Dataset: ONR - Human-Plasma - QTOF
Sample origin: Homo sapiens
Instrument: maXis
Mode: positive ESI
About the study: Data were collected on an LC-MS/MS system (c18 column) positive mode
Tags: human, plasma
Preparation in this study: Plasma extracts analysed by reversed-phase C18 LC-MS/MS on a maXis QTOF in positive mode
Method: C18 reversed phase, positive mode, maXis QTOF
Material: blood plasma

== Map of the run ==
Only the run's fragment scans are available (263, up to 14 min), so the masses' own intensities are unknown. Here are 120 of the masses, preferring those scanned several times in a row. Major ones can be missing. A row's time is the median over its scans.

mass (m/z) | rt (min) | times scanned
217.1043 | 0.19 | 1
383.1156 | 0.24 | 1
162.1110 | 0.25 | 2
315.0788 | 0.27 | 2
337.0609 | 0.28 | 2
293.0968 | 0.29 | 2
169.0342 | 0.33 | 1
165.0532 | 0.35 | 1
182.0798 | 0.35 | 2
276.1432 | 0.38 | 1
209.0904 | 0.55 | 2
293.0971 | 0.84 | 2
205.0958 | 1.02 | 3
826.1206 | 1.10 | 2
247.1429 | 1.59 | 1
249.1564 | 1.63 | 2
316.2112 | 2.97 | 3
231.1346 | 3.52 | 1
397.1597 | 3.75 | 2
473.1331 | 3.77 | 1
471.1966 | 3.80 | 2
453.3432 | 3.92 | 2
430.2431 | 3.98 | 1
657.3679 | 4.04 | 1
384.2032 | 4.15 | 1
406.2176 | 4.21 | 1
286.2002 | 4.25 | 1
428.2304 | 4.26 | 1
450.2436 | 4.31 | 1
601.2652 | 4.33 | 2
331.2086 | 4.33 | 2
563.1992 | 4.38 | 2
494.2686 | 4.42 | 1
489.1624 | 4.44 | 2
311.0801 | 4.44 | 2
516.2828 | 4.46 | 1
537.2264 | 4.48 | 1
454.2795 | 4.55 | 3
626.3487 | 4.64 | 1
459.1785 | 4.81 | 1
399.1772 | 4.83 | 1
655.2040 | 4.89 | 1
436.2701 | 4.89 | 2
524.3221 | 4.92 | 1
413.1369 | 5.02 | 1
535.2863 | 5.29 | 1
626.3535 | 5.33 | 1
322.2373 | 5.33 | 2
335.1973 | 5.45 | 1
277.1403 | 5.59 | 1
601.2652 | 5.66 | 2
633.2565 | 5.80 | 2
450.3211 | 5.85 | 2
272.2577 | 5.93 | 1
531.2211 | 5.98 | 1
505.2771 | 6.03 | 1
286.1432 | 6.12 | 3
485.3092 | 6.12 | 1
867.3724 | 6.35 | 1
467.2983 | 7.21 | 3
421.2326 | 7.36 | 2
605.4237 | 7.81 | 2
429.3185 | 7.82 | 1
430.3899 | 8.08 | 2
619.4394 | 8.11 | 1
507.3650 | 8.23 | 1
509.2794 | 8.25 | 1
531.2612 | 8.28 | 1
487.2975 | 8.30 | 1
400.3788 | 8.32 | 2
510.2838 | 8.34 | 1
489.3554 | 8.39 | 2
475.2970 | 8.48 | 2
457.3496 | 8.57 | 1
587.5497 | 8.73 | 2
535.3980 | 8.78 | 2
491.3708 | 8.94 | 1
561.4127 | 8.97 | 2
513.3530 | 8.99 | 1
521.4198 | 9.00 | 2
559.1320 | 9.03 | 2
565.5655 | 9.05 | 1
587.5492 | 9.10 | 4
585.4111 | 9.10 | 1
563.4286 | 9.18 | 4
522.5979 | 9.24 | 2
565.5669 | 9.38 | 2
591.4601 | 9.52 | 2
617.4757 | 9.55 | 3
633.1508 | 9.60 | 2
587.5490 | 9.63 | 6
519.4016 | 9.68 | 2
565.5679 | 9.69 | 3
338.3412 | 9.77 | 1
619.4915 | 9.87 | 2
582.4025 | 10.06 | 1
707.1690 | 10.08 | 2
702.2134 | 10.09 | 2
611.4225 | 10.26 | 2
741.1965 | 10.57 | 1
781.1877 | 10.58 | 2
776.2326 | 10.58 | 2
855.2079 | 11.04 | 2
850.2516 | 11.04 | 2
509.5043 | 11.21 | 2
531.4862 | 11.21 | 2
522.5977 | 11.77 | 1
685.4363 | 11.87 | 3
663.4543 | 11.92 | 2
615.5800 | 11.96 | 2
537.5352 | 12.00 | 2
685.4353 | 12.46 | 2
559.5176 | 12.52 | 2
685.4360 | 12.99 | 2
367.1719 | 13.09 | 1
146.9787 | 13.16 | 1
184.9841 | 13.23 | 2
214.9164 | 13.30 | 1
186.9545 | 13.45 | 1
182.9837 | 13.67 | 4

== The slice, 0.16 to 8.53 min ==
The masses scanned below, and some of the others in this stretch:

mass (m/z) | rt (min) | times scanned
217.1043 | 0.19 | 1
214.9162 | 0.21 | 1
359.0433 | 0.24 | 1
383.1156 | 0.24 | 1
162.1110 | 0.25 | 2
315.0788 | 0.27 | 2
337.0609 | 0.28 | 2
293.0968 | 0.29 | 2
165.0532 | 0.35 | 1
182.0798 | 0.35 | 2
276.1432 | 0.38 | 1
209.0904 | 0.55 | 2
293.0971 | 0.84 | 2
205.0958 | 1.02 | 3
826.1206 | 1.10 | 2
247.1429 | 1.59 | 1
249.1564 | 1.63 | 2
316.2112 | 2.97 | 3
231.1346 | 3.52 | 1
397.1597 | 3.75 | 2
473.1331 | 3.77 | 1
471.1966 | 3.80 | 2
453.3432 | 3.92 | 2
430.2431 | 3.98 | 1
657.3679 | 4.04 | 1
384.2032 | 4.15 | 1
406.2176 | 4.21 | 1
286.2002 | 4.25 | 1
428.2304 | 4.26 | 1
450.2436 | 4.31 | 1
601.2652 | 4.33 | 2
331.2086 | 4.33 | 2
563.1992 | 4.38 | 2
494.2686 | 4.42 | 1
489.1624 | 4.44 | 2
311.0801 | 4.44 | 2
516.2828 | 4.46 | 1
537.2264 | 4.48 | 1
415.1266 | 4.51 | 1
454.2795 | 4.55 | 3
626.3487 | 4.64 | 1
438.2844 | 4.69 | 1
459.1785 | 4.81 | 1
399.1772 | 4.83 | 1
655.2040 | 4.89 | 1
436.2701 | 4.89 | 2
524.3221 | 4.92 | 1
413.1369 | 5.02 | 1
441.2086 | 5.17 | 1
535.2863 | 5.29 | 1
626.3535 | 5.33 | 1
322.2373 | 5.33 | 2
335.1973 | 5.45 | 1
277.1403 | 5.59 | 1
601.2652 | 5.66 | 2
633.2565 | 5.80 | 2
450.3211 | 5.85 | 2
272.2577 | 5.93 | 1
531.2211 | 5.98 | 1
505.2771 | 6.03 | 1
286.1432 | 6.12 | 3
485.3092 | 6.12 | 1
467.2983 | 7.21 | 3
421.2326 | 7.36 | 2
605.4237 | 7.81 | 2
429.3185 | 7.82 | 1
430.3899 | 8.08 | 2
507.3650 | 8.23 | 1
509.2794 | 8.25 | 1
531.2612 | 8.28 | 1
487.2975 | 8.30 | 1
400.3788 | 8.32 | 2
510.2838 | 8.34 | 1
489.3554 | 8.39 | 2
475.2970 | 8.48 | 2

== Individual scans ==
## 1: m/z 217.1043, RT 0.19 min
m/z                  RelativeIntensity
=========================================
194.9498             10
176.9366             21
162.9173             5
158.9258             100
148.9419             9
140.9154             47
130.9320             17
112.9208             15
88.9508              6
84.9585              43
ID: Reads as inorganic or metal-containing ion. Confidence 0.80.

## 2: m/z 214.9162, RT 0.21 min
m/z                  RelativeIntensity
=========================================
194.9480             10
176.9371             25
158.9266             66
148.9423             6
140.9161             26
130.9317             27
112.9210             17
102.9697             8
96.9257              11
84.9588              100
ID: Reads as inorganic or metal-containing ion. Confidence 0.80.

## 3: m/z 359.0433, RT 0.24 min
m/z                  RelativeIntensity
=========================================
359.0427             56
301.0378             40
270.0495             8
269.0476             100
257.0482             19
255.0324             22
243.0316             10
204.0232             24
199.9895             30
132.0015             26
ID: Tentative composition C10H8N8NaO6+. This ion alone may not settle the call. Confidence 0.56.
Assigned peaks: 199.9895 C3H3N3NaO6+ (C7H5N5 lost) | 359.0427 C10H8N8NaO6+ (precursor)

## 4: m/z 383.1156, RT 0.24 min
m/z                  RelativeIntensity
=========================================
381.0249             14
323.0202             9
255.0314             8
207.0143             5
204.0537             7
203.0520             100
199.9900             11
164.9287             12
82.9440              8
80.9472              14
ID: Tentative composition C12H24NaO12+. This scan alone may not settle the call. Confidence 0.78.

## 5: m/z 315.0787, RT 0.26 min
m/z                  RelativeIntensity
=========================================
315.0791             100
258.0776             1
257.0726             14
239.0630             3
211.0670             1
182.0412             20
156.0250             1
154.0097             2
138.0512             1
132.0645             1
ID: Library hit: EDTA; C10H16N2O8; [M+Na]+; O=C(O)CN(CCN(CC(=O)O)CC(=O)O)CC(=O)O.
Assigned peaks: 138.0512 C5H9NNaO2+ (C5H7NO6 lost) | 154.0097 C4H5NNaO4+ (C6H11NO4 lost) | 156.0250 C4H7NNaO4+ (C6H9NO4 lost) | 315.0791 C10H16N2NaO8+ (precursor)

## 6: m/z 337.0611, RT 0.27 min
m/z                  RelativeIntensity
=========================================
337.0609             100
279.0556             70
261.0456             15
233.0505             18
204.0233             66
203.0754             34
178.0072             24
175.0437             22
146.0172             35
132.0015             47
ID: Elutes with scan 5, and together they fit one molecule, C10H16N2O8, as [M+Na]+ there and [M+2Na-H]+ here. Without that clue: Tentative formulas, best first: C9H13N4O10+, score 0.09.

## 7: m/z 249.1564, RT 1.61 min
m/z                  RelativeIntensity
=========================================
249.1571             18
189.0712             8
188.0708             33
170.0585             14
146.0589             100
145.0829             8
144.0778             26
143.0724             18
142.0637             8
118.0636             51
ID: Tentative composition C12H22N2NaO2+. This ion alone may not settle the call.

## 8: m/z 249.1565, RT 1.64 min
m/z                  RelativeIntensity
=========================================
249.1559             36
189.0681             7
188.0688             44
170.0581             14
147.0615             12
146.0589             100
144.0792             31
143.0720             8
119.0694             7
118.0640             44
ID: Tentative composition C12H22N2NaO2+. This ion alone may not settle the call.

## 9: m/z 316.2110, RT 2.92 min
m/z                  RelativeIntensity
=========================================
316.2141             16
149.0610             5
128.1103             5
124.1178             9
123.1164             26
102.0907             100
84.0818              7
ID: Ion C16H30NO5+, likely [M+H]+ of C16H29NO5; structure open. Confidence 0.90.
Possible structures for C16H29NO5 [M+H]+ (probability): 0.11 COC(=O)CCC(=O)OCCN1C(C)(C)CC(O)CC1(C)C | 0.03 CC1(C)CC(OC(=O)CCCC(=O)O)CC(C)(C)N1CCO (in silico) | 0.03 COC(=O)CCC(=O)OC1CC(C)(C)N(CCO)C(C)(C)C1 (in silico) | 0.83 other
Assigned peaks: 102.0907 C5H12NO+ | 123.1164 C9H15+ (C7H15NO5 lost)

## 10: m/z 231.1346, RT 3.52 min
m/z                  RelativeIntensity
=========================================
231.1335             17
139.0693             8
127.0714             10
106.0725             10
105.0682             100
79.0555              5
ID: [M+H]+ of C11H14N6; best candidate, uncertain: 2-N-[(2-methylphenyl)methyl]-1,3,5-triazine-2,4,6-triamine, Cc1ccccc1CNc1nc(N)nc(N)n1. Confidence 0.51.
Possible structures for C11H14N6 [M+H]+ (probability): 0.51 2-N-[(2-methylphenyl)methyl]-1,3,5-triazine-2,4,6-triamine, Cc1ccccc1CNc1nc(N)nc(N)n1 | 0.04 2-N-[(4-methylphenyl)methyl]-1,3,5-triazine-2,4,6-triamine, Cc1ccc(CNc2nc(N)nc(N)n2)cc1 | 0.45 other

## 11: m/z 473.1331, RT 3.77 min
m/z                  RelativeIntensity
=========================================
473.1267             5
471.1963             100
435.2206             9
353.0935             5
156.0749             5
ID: Ion C18H25N4O9S+, likely [M+H]+ of C18H24N4O9S; structure open. Much of the strong signal is not assigned to this ion.

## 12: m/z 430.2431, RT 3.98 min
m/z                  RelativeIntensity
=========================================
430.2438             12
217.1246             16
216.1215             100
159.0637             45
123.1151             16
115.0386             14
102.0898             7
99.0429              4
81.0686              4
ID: Likely COC(=O)CCC(=O)OCCN1C(C)(C)CC(OC(=O)CCC(=O)OC)CC1(C)C (C21H35NO8, [M+H]+). Confidence 0.78.
Possible structures for C21H35NO8 [M+H]+ (probability): 0.78 COC(=O)CCC(=O)OCCN1C(C)(C)CC(OC(=O)CCC(=O)OC)CC1(C)C | 0.22 other
Assigned peaks: 81.0686 C6H9+ | 99.0429 C5H7O2+ | 102.0898 C5H12NO+ | 115.0386 C5H7O3+ (*C(=O)CCC(=O)OC) | 123.1151 C9H15+ | 159.0637 C7H11O4+ (*CCOC(=O)CCC(=O)OC) | 216.1215 C10H18NO4+ | 430.2438 C21H36NO8+ (precursor)

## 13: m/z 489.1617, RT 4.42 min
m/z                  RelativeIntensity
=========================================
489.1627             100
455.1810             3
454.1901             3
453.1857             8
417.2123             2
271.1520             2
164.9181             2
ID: Tentative composition C24H31ClNaO7+. This scan alone may not settle the call. Confidence 0.74.
Assigned peaks: 271.1520 C14H23O5+ | 453.1857 C24H30NaO7+ (HCl lost) | 489.1627 C24H31ClNaO7+ (precursor)

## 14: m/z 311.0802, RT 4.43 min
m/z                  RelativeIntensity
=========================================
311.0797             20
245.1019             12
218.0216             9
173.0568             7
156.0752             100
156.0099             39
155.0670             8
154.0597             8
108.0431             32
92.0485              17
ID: Likely Sulfadimethoxine, COc1cc(NS(=O)(=O)c2ccc(N)cc2)nc(OC)n1 (C12H14N4O4S, [M+H]+). Confidence 0.79.
Possible structures for C12H14N4O4S [M+H]+ (probability): 0.79 Sulfadimethoxine, COc1cc(NS(=O)(=O)c2ccc(N)cc2)nc(OC)n1 | 0.09 sulphamoprine, COc1cc(OC)nc(NS(=O)(=O)c2ccc(N)cc2)n1 | 0.05 Sulfadoxine, COc1ncnc(NS(=O)(=O)c2ccc(N)cc2)c1OC | 0.07 other
Assigned peaks: 92.0485 C6H6N+ (*c1ccc(N)cc1) | 108.0431 C6H6NO+ | 154.0597 C6H8N3O2+ (*Nc1cc(OC)nc(OC)n1) | 156.0099 C6H6NO2S+ (*S(=O)(=O)c1ccc(N)cc1) | 156.0752 C6H10N3O2+ (*Nc1cc(OC)nc(OC)n1) | 218.0216 C6H8N3O4S+ (*S(=O)(=O)Nc1cc(OC)nc(OC)n1) | 245.1019 C12H13N4O2+ (H2O2S lost) | 311.0797 C12H15N4O4S+ (precursor)

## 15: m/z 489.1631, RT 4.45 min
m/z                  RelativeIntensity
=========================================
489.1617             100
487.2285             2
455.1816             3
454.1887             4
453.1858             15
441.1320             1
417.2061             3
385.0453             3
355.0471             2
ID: Tentative composition C24H31ClNaO7+. This scan alone may not settle the call.

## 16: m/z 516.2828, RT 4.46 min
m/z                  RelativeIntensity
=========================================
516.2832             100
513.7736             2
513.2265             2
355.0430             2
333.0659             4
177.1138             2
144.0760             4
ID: Tentative composition C22H46NO10S+. This scan alone may not settle the call. Confidence 0.77.

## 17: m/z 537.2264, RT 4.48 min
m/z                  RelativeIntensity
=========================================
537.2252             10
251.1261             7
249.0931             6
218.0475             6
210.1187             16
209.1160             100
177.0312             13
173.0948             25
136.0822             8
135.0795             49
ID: Ion C26H37N2O8S+, likely [M+H]+ of C26H36N2O8S; structure open. Confidence 0.79.
Possible structures for C26H36N2O8S [M+H]+ (probability): 0.16 CC(C)(c1ccc(OCC(O)CO)cc1)c1ccc(OCC(O)CSCC(N)C(=O)NCC(=O)O)cc1 (in silico) | 0.84 other
Assigned peaks: 135.0795 C9H11O+ | 173.0948 C12H13O+ | 209.1160 C12H17O3+ | 218.0475 C8H12NO4S+ | 537.2252 C26H37N2O8S+ (precursor)

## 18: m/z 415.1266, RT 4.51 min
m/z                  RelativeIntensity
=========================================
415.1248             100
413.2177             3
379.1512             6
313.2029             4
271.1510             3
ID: Tentative composition C21H25ClNaO5+. Confidence 0.51.
Possible structures for C21H25ClO5 [M+Na]+ (probability): 0.31 Cloprednol, CC12C=CC(=O)C=C1C(Cl)=CC1C2C(O)CC2(C)C1CCC2(O)C(=O)CO | 0.69 other
Assigned peaks: 379.1512 C21H24NaO5+ (HCl lost) | 415.1248 C21H25ClNaO5+ (precursor)

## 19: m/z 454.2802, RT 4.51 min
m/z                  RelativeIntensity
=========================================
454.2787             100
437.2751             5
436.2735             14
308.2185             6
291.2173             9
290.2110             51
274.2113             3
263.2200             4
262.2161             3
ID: Ion C24H40NO7+, likely [M+H]+ of C24H39NO7; structure open. Confidence 0.87.
Assigned peaks: 262.2161 C17H28NO+ (C7H12O6 lost) | 263.2200 C14H31O4+ (C10H9NO3 lost) | 290.2110 C18H28NO2+ (C6H12O5 lost) | 308.2185 C18H30NO3+ (C6H10O4 lost) | 454.2787 C24H40NO7+ (precursor)

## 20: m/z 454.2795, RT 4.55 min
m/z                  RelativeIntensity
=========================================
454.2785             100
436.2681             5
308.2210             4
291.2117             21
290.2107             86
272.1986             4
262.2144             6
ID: Ion C24H40NO7+, likely [M+H]+ of C24H39NO7; structure open. Confidence 0.86.
Assigned peaks: 262.2144 C17H28NO+ (C7H12O6 lost) | 272.1986 C18H26NO+ (C6H14O6 lost) | 290.2107 C18H28NO2+ (C6H12O5 lost) | 308.2210 C18H30NO3+ (C6H10O4 lost) | 436.2681 C24H38NO6+ (H2O lost) | 454.2785 C24H40NO7+ (precursor)

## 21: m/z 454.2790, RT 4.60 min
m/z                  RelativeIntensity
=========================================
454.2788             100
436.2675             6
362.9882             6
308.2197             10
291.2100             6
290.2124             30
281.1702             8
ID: Ion C24H40NO7+, likely [M+H]+ of C24H39NO7; structure open.

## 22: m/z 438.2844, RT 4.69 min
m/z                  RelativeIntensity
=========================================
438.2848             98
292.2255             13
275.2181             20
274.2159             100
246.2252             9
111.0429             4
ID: Tentative composition C24H40NO6+. Confidence 0.57.
Assigned peaks: 111.0429 C6H7O2+ | 274.2159 C18H28NO+ (C6H12O5 lost) | 292.2255 C18H30NO2+ (C6H10O4 lost) | 438.2848 C24H40NO6+ (precursor)

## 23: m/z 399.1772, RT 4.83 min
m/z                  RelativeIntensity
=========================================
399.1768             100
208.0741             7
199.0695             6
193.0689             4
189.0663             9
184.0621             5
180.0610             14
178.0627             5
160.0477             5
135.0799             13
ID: Likely Bisphenol A bis(2,3-dihydroxypropyl) ether, CC(C)(c1ccc(OCC(O)CO)cc1)c1ccc(OCC(O)CO)cc1 (C21H28O6, [M+Na]+). Confidence 0.75.
Possible structures for C21H28O6 [M+Na]+ (probability): 0.75 Bisphenol A bis(2,3-dihydroxypropyl) ether, CC(C)(c1ccc(OCC(O)CO)cc1)c1ccc(OCC(O)CO)cc1 | 0.25 other
Assigned peaks: 135.0799 C9H11O+ | 193.0689 C7H13O6+ | 199.0695 C11H12NaO2+ | 399.1768 C21H28NaO6+ (precursor)

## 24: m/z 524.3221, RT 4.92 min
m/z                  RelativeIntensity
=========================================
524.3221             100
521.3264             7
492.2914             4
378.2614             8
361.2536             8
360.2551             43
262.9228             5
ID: Ion formula C28H46NO8+; adduct and structure open. This scan alone may not settle the call.

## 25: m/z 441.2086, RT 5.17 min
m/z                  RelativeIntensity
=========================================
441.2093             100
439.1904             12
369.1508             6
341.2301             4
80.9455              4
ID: Ion formula C20H34NaO9+; adduct and structure open. This ion alone may not settle the call.

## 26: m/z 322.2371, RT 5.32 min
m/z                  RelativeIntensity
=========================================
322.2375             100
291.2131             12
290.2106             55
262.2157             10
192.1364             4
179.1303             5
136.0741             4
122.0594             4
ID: Tentatively methyl 12-(5-hydroxy-6-methyl-2-pyridinyl)dodecanoate, COC(=O)CCCCCCCCCCCc1ccc(O)c(C)n1 or a related isomer (C19H31NO3, [M+H]+). Confidence 0.51.
Possible structures for C19H31NO3 [M+H]+ (probability): 0.27 methyl 12-(5-hydroxy-6-methyl-2-pyridinyl)dodecanoate, COC(=O)CCCCCCCCCCCc1ccc(O)c(C)n1 | 0.73 other
Assigned peaks: 122.0594 C7H8NO+ | 136.0741 C8H10NO+ (C11H22O2 lost) | 192.1364 C12H18NO+ (C7H14O2 lost) | 262.2157 C17H28NO+ (C2H4O2 lost) | 290.2106 C18H28NO2+ (CH4O lost) | 322.2375 C19H32NO3+ (precursor)

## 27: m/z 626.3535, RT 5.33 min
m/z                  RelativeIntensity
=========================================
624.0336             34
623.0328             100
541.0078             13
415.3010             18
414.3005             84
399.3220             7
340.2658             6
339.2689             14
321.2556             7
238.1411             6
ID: Ion C32H52NO11+, likely [M+H]+ of C32H51NO11; structure open. Much of the strong signal is not assigned to this ion.

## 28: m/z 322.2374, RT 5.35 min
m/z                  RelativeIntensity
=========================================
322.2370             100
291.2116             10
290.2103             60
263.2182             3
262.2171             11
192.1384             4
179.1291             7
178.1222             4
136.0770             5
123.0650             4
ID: Tentatively methyl 12-(5-hydroxy-6-methyl-2-pyridinyl)dodecanoate, COC(=O)CCCCCCCCCCCc1ccc(O)c(C)n1 or a related isomer (C19H31NO3, [M+H]+). Confidence 0.50.
Possible structures for C19H31NO3 [M+H]+ (probability): 0.27 methyl 12-(5-hydroxy-6-methyl-2-pyridinyl)dodecanoate, COC(=O)CCCCCCCCCCCc1ccc(O)c(C)n1 | 0.73 other
Assigned peaks: 178.1222 C11H16NO+ (C8H16O2 lost) | 192.1384 C12H18NO+ (C7H14O2 lost) | 290.2103 C18H28NO2+ (CH4O lost) | 322.2370 C19H32NO3+ (precursor)

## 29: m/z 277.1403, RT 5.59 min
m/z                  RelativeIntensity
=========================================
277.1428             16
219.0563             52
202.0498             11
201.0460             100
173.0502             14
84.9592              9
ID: Ion formula C14H22NaO4+; adduct and structure open. This ion alone may not settle the call. Much of the strong signal is not assigned to this ion.

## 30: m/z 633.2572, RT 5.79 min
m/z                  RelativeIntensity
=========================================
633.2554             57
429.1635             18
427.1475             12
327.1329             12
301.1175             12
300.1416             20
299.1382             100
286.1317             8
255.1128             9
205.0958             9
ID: Tentative composition C33H37N4O9+. Confidence 0.66.
Assigned peaks: 205.0958 C11H13N2O2+ | 286.1317 C19H16N3+ | 633.2554 C33H37N4O9+ (precursor)

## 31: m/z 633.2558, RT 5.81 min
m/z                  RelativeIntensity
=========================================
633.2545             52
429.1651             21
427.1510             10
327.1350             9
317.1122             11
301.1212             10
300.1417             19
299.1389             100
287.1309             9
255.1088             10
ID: Tentative composition C33H37N4O9+. Confidence 0.66.
Assigned peaks: 427.1510 C27H23O5+ | 633.2545 C33H37N4O9+ (precursor)

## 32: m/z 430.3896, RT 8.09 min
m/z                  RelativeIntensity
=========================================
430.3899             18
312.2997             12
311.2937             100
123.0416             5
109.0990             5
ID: Tentative composition C25H52NO4+. Confidence 0.55.
Assigned peaks: 109.0990 C8H13+ | 123.0416 C7H7O2+ | 311.2937 C20H39O2+ (C5H13NO2 lost)

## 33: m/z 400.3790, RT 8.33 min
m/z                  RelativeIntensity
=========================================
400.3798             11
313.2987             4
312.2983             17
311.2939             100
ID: Tentatively 2-hydroxyethyl-dimethyl-(2-octadecanoyloxyethyl)azanium, CCCCCCCCCCCCCCCCCC(=O)OCC[N+](C)(C)CCO or a related isomer (C24H50NO3, [M]+). Confidence 0.59.
Assigned peaks: 311.2939 C20H39O2+ (C4H11NO lost)

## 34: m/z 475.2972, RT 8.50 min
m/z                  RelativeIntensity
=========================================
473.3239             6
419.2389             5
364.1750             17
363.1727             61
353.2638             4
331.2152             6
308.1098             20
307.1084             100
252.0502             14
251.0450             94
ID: Ion C28H44O4P+, likely [M+H]+ of C28H43O4P; structure open. Confidence 0.89.
Assigned peaks: 307.1084 C16H20O4P+ (C12H24 lost)

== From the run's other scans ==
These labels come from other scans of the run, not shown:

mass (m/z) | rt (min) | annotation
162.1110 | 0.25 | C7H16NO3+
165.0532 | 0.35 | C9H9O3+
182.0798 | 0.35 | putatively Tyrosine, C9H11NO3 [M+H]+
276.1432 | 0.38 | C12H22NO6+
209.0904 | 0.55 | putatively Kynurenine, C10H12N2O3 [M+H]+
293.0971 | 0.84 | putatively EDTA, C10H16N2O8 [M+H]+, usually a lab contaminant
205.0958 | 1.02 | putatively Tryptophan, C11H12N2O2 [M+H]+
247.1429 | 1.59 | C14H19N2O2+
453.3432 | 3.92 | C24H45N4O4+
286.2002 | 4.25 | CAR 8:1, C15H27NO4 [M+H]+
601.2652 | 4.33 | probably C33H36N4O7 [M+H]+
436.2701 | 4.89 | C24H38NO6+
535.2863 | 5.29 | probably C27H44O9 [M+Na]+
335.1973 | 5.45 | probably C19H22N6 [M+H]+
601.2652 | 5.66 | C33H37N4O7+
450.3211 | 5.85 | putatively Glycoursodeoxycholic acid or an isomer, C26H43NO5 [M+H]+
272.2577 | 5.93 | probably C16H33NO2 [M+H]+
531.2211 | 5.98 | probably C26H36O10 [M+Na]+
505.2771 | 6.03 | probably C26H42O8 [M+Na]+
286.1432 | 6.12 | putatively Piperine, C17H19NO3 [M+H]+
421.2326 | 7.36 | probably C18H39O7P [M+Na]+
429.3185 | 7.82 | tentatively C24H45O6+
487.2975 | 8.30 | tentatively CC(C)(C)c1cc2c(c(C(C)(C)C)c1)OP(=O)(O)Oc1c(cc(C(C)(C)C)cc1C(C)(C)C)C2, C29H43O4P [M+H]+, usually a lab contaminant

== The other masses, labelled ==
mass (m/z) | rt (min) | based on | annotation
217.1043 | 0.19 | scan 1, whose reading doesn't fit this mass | unknown
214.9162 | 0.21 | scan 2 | probably an inorganic or metal-containing ion
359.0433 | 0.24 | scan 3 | tentatively C10H8N8NaO6+
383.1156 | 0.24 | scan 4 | tentatively C12H24NaO12+
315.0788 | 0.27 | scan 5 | putatively EDTA, C10H16N2O8 [M+Na]+, usually a lab contaminant
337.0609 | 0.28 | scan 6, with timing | probably [M+2Na-H]+ of the molecule that gives 315.0788 (putatively EDTA), usually a lab contaminant
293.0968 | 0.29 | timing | probably [M+H]+ of the molecule that gives 315.0788 (putatively EDTA), usually a lab contaminant
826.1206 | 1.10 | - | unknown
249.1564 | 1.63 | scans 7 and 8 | tentatively C12H22N2NaO2+
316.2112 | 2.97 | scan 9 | probably C16H29NO5 [M+H]+
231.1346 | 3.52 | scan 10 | tentatively 2-N-[(2-methylphenyl)methyl]-1,3,5-triazine-2,4,6-triamine, C11H14N6 [M+H]+
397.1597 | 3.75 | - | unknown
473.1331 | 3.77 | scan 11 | probably C18H24N4O9S [M+H]+ (the spectrum may be mixed)
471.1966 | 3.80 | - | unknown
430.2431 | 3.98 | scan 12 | likely COC(=O)CCC(=O)OCCN1C(C)(C)CC(OC(=O)CCC(=O)OC)CC1(C)C, C21H35NO8 [M+H]+, usually a lab contaminant
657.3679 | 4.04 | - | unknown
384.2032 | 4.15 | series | probably an ethoxylated polymer, one of a series 44.026 Da apart in neutral mass
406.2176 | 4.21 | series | probably an ethoxylated polymer, one of a series 44.026 Da apart in neutral mass
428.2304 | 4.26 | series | probably an ethoxylated polymer, one of a series 44.026 Da apart in neutral mass
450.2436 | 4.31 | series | probably an ethoxylated polymer, one of a series 44.026 Da apart in neutral mass
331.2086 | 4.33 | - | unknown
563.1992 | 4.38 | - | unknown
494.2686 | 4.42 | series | probably an ethoxylated polymer, one of a series 44.026 Da apart in neutral mass
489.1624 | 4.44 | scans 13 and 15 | tentatively C24H31ClNaO7+
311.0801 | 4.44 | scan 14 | likely Sulfadimethoxine, C12H14N4O4S [M+H]+, often an added standard
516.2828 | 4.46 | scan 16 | tentatively C22H46NO10S+, in a PEG-type series, so probably a contaminant
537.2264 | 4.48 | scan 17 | probably C26H36N2O8S [M+H]+
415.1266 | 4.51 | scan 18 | tentatively C21H25ClNaO5+
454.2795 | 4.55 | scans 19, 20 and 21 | probably C24H39NO7 [M+H]+
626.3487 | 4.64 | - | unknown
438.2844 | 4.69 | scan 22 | tentatively C24H40NO6+
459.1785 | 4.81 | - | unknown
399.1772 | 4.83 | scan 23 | likely Bisphenol A bis(2,3-dihydroxypropyl) ether, C21H28O6 [M+Na]+, usually a lab contaminant
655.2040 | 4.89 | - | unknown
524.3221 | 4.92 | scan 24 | probably C28H46NO8+
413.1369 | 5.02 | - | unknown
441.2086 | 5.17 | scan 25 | probably C20H34NaO9+
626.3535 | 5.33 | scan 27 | probably C32H51NO11 [M+H]+ (the spectrum may be mixed)
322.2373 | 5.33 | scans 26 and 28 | tentatively methyl 12-(5-hydroxy-6-methyl-2-pyridinyl)dodecanoate or an isomer, C19H31NO3 [M+H]+
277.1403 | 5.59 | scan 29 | probably C14H22NaO4+ (the spectrum may be mixed)
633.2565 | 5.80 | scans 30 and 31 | tentatively C33H37N4O9+
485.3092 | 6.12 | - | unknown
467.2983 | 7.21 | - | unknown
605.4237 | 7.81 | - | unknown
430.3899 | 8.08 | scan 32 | tentatively C25H52NO4+
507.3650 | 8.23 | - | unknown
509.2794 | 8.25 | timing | probably [M+Na]+ of the molecule that gives 487.2975 (C29H43O4P), usually a lab contaminant
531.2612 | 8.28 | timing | probably [M+2Na-H]+ of the molecule that gives 487.2975 (C29H43O4P), usually a lab contaminant
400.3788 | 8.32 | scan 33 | tentatively 2-hydroxyethyl-dimethyl-(2-octadecanoyloxyethyl)azanium or an isomer, C24H50NO3 [M]+, usually a lab contaminant
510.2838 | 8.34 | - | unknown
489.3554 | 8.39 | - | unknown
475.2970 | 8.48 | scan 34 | probably C28H43O4P [M+H]+

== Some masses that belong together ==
- At 0.27 min, 3 masses probably come from one molecule, putatively EDTA (C10H16N2O8), usually a lab contaminant: 315.0788 [M+Na]+, 293.0968 [M+H]+ and 337.0609 [M+2Na-H]+.
- At 8.30 min, 3 masses probably come from one molecule, tentatively CC(C)(C)c1cc2c(c(C(C)(C)C)c1)OP(=O)(O)Oc1c(cc(C(C)(C)C)cc1C(C)(C)C)C2 (C29H43O4P), usually a lab contaminant: 487.2975 [M+H]+, 509.2794 [M+Na]+ and 531.2612 [M+2Na-H]+.